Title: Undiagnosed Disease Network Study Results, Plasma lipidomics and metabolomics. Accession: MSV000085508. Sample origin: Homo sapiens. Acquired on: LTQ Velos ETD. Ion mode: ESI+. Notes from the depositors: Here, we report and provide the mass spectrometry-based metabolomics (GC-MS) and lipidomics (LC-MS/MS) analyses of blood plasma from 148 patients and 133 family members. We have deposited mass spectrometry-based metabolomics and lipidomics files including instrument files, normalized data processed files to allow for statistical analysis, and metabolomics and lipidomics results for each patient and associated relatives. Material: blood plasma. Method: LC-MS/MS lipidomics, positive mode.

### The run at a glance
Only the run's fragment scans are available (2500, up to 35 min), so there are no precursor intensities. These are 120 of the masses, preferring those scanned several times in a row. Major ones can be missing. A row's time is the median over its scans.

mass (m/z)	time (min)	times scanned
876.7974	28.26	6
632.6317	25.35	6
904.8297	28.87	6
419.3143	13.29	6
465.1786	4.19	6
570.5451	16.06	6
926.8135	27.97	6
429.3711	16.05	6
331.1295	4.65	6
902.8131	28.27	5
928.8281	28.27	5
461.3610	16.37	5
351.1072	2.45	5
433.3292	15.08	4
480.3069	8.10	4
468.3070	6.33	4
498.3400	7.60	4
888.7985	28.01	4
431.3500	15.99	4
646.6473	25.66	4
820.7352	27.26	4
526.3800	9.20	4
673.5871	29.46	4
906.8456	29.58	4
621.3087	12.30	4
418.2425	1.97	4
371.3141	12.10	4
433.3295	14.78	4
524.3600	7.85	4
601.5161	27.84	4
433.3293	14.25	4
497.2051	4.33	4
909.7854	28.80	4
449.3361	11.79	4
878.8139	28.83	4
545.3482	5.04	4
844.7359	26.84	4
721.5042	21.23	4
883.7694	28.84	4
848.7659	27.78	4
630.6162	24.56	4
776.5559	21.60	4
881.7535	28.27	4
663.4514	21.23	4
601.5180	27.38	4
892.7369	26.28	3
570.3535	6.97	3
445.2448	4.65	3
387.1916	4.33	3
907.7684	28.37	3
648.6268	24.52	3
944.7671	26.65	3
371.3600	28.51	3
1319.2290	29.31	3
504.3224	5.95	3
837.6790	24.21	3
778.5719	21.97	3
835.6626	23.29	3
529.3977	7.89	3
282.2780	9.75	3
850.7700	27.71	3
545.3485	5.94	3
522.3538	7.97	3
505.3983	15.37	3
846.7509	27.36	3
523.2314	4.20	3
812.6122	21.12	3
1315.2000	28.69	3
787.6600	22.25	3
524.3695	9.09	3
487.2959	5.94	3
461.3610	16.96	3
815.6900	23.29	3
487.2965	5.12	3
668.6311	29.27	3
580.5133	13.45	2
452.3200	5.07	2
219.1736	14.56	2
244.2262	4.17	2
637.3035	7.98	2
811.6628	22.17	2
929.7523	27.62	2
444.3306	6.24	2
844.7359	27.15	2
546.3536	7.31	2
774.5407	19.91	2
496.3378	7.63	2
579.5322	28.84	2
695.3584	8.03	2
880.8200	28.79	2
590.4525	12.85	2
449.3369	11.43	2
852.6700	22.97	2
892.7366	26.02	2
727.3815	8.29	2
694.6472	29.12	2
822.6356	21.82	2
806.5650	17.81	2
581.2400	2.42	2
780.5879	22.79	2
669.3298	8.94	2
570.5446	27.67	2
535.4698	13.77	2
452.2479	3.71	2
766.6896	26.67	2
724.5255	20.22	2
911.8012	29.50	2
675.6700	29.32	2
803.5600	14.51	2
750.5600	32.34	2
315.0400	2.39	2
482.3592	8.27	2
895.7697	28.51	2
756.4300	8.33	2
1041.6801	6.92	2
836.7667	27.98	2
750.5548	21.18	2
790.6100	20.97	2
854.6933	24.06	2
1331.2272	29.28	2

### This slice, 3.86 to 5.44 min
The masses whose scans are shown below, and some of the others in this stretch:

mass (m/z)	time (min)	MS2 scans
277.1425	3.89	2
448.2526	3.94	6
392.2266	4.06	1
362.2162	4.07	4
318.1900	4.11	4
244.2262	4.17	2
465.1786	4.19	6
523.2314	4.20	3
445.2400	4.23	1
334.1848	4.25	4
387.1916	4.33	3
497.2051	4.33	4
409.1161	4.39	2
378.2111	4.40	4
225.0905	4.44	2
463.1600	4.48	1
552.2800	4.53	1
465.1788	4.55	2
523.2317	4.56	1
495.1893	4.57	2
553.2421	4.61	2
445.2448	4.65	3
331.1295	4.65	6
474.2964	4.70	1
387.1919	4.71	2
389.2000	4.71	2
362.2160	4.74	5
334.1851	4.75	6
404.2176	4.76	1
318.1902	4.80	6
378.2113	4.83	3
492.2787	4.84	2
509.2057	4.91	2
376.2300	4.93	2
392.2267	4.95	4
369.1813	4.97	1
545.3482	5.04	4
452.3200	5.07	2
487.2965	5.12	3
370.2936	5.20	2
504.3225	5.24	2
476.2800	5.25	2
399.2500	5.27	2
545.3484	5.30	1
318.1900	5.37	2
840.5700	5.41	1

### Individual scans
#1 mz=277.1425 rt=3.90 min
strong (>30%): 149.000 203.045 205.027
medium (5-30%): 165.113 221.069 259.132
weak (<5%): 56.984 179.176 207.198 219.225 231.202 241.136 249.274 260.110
The ion is C16H21O4+. A better scan would help confirm this. Some main peaks are unassigned, so the spectrum may be mixed.

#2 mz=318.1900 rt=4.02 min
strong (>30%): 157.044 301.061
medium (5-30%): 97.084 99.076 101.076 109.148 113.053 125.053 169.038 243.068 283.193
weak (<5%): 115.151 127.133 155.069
The ion is C15H28NO6+. A better scan would help confirm this. Some main peaks are unassigned, so the spectrum may be mixed.

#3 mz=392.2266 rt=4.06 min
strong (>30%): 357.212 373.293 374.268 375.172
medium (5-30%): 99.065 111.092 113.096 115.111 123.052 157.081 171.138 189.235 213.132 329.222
Ion formula probably C18H34NO8+. A better scan would help confirm this.

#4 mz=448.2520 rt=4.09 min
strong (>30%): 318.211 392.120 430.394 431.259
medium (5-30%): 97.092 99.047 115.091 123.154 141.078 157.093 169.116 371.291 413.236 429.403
Unknown.

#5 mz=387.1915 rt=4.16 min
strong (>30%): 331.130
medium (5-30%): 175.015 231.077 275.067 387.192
Formula candidates: C19H32O6P+, score 0.60; C24H28NaO3+, score 0.10. Under C19H32O6P+: assigned product ions: 331.130 C15H24O6P+, 275.067 C11H16O6P+, 231.077 C10H16O4P+, 175.015 C6H8O4P+. Mass differences fit C4H8 to 331.130.

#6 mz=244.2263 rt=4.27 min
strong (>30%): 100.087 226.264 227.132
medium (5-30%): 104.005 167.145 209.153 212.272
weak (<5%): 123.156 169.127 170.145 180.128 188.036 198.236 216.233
Ion formula probably C14H30NO2+. Some main peaks are unassigned, so the spectrum may be mixed.

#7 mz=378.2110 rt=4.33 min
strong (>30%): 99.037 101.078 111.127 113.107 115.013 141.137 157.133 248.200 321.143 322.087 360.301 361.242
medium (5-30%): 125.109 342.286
Fragments with one fitting formula: 113.107 C6H13N2+.

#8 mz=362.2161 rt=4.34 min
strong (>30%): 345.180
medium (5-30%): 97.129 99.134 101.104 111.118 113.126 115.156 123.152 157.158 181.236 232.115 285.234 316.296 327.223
The ion is C17H32NO7+. A better scan would help confirm this.

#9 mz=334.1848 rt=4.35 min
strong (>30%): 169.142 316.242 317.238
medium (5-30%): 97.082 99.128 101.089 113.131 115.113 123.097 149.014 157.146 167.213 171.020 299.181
The ion is C15H28NO7+. A better scan would help confirm this. Some main peaks are unassigned, so the spectrum may be mixed.

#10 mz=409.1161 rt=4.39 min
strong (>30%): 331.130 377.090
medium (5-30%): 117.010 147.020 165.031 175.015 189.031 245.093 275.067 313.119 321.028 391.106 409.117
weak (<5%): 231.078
Likely metal adduct ion.

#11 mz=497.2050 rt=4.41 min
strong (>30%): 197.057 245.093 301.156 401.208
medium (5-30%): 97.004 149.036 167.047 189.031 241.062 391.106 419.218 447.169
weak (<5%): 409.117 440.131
Ion formula probably C21H39O9P2+.
Peaks:
  97.004 = CH6O3P+
  149.036 = C5H10O3P+
  167.047 = C5H12O4P+
  189.031 = C7H10O4P+
  197.057 = C6H14O5P+
  241.062 = C11H14O4P+
  245.093 = C11H18O4P+
  301.156 = C15H26O4P+
  401.208 = C20H34O6P+ (CH5O3P lost)
  447.169 = C20H33O7P2+

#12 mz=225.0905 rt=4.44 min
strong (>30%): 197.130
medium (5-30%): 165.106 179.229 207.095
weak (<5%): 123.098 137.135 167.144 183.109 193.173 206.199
The ion is C15H13O2+. A better scan would help confirm this. Some main peaks are unassigned, so the spectrum may be mixed.

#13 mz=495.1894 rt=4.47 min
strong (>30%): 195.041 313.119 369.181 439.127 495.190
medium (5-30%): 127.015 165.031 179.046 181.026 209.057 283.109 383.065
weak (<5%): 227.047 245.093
Formula candidates: C21H37O9P2+, score 0.78. Top candidate: [M+H]+ of C21H36O9P2. Under C21H37O9P2+: peaks explained: 439.127 C17H29O9P2+, 383.065 C13H21O9P2+, 369.181 C19H30O5P+, 313.119 C15H22O5P+, 283.109 C14H20O4P+, 227.047 C10H12O4P+, 209.057 C7H14O5P+, 195.041 C6H12O5P+, 181.026 C5H10O5P+, 179.046 C6H12O4P+, 165.031 C5H10O4P+, 127.015 C2H8O4P+. Mass differences fit C4H8 to 439.127.

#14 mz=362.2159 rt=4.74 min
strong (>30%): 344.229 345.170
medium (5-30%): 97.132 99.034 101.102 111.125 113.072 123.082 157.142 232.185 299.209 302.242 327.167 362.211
The ion is C17H32NO7+. A better scan would help confirm this. Some main peaks are unassigned, so the spectrum may be mixed.

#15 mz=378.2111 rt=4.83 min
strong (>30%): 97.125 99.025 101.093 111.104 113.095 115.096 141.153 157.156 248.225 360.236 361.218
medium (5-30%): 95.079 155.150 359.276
No confident match or formula.

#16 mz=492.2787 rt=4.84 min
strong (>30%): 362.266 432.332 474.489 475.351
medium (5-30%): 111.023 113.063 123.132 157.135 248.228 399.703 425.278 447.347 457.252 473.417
The ion is C23H42NO10+. A better scan would help confirm this. Some main peaks are unassigned, so the spectrum may be mixed.

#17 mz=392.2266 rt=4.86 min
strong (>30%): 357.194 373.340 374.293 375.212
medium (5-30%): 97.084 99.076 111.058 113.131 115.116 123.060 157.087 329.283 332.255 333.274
Ion formula probably C18H34NO8+. A better scan would help confirm this.

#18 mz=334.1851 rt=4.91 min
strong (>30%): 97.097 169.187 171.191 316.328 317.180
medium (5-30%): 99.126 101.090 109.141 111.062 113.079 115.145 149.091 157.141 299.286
The ion is C15H28NO7+. A better scan would help confirm this. Some main peaks are unassigned, so the spectrum may be mixed.

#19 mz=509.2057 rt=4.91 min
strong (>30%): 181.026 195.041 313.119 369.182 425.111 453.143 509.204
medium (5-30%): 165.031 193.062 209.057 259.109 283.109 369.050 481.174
Formula candidates: C26H34N2NaO5S+, score 0.09. Mass differences fit C2H4 to 481.174, C4H8 to 453.143.

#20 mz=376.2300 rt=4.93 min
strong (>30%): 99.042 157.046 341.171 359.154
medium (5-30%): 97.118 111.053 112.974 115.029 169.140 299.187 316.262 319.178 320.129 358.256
Ion formula probably C18H34NO7+. A better scan would help confirm this. Some main peaks are unassigned, so the spectrum may be mixed.

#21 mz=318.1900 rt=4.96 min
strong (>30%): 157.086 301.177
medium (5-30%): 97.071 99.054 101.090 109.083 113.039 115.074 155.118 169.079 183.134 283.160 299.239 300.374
The ion is C15H28NO6+. A better scan would help confirm this. Some main peaks are unassigned, so the spectrum may be mixed.

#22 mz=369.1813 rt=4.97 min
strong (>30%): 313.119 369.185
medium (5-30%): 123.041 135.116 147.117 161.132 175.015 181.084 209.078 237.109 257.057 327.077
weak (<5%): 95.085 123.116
Mass differences fit C4H8 to 313.119. Fragments with one fitting formula: 161.132 C12H17+, 147.117 C11H15+, 135.116 C10H15+.

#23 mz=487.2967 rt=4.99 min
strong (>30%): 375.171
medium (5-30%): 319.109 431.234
Tentatively CC(C)(C)c1cc2c(c(C(C)(C)C)c1)OP(=O)(O)Oc1c(cc(C(C)(C)C)cc1C(C)(C)C)C2 (C29H43O4P, [M+H]+). Class: Organic phosphoric acids and derivatives.
Peaks:
  319.109 = C17H20O4P+
  375.171 = C21H28O4P+
  431.234 = C25H36O4P+ (C4H8 lost)
Ranked candidates for C29H43O4P [M+H]+:
  CC(C)(C)c1cc2c(c(C(C)(C)C)c1)OP(=O)(O)Oc1c(cc(C(C)(C)C)cc1C(C)(C)C)C2 53%
  CC(C)(C)c1ccc2c(C(C)(C)C)c1Cc1c(C(C)(C)C)ccc(c1C(C)(C)C)OP(=O)(O)O2 4%
  COP1(=O)Oc2c(cc(C(C)(C)C)cc2C(C)(C)C)-c2cc(C(C)(C)C)cc(C(C)(C)C)c2O1 4%
  CC(C)(C)c1cc2c(c(C(C)(C)C)c1)Cc1c(cc(C(C)(C)C)cc1C(C)(C)C)OP(=O)(O)O2 4%
  none of these 35%

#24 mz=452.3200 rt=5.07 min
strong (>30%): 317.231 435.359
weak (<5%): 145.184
The ion is C22H46NO8+. A better scan would help confirm this. Some main peaks are unassigned, so the spectrum may be mixed.

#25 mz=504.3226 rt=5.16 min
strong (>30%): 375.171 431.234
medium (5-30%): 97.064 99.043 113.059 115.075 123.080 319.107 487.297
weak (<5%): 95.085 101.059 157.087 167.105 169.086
Ion formula probably C29H47NO4P+.
Peaks:
  97.064 = C6H9O+
  123.080 = C8H11O+
  375.171 = C21H28O4P+
  431.234 = C25H36O4P+ (C4H11N lost)
  487.297 = C29H44O4P+ (NH3 lost)
Ranked candidates for C29H43O4P [M+NH4]+:
  CC(C)(C)c1cc2c(c(C(C)(C)C)c1)OP(=O)(O)Oc1c(cc(C(C)(C)C)cc1C(C)(C)C)C2 47%
  none of these 53%

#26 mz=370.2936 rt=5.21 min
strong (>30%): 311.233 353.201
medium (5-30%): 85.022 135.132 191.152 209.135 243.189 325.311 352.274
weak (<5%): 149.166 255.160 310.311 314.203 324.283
Ion formula probably C21H40NO4+. Some main peaks are unassigned, so the spectrum may be mixed.

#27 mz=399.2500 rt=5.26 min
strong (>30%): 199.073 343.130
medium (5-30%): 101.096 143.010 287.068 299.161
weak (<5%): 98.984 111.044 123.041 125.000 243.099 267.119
The ion is C18H40O7P+. Class: Organic phosphoric acids and derivatives.
Peaks:
  101.096 = C6H13O+
  143.010 = C2H8O5P+
  199.073 = C6H16O5P+
  299.161 = C12H28O6P+

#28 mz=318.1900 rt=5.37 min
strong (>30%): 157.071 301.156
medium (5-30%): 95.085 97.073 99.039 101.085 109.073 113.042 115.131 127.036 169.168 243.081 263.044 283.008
The ion is C15H28NO6+. A better scan would help confirm this. Some main peaks are unassigned, so the spectrum may be mixed.

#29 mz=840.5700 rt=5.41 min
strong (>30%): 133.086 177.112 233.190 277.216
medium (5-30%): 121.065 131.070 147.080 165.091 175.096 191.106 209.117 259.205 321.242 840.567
Fragments with one fitting formula: 165.091 C10H13O2+, 133.086 C6H13O3+, 131.070 C6H11O3+, 121.065 C8H9O+. Often a marker: 133.086 (polyethylene glycol unit); isomers are possible.

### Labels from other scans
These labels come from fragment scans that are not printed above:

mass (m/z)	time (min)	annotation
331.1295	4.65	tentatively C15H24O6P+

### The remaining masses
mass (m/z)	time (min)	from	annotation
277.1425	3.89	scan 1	probably C16H21O4+ (the spectrum may be mixed)
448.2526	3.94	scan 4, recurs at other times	unknown (perhaps background, or a peak's tail)
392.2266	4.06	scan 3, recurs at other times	tentatively C18H34NO8+ (perhaps background, or a peak's tail)
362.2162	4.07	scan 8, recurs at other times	probably C17H32NO7+ (perhaps background, or a peak's tail)
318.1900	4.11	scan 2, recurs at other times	probably C15H28NO6+ (the spectrum may be mixed) (perhaps background, or a peak's tail)
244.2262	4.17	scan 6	tentatively C14H30NO2+ (the spectrum may be mixed)
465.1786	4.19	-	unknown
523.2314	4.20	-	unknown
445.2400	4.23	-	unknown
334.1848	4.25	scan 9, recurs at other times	probably C15H28NO7+ (the spectrum may be mixed) (perhaps background, or a peak's tail)
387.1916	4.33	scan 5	unknown
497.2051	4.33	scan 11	tentatively C21H39O9P2+
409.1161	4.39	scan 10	probably a metal adduct ion
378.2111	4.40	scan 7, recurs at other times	unknown (perhaps background, or a peak's tail)
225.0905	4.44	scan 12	probably C15H13O2+ (the spectrum may be mixed)
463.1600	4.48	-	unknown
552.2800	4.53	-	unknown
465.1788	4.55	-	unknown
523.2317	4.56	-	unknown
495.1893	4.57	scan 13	unknown
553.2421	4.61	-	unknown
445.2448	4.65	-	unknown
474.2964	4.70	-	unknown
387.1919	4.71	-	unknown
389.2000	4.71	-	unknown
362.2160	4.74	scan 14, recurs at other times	probably C17H32NO7+ (the spectrum may be mixed) (perhaps background, or a peak's tail)
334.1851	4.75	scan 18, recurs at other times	probably C15H28NO7+ (the spectrum may be mixed) (perhaps background, or a peak's tail)
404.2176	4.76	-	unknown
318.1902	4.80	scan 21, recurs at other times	probably C15H28NO6+ (the spectrum may be mixed) (perhaps background, or a peak's tail)
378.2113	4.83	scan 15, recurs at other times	unknown (perhaps background, or a peak's tail)
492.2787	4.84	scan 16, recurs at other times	probably C23H42NO10+ (the spectrum may be mixed) (perhaps background, or a peak's tail)
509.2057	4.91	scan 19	unknown
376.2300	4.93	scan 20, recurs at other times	tentatively C18H34NO7+ (the spectrum may be mixed) (perhaps background, or a peak's tail)
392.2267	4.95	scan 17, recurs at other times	tentatively C18H34NO8+ (perhaps background, or a peak's tail)
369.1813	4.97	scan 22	unknown
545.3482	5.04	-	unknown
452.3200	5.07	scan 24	probably C22H46NO8+ (the spectrum may be mixed)
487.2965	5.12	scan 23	tentatively CC(C)(C)c1cc2c(c(C(C)(C)C)c1)OP(=O)(O)Oc1c(cc(C(C)(C)C)cc1C(C)(C)C)C2, C29H43O4P [M+H]+, usually a lab contaminant
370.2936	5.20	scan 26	tentatively C21H40NO4+ (the spectrum may be mixed)
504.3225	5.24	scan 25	tentatively C29H47NO4P+
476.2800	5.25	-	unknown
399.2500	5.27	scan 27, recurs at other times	C18H40O7P+ (perhaps background, or a peak's tail)
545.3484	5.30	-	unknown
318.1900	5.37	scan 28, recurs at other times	probably C15H28NO6+ (the spectrum may be mixed) (perhaps background, or a peak's tail)
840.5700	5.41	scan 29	unknown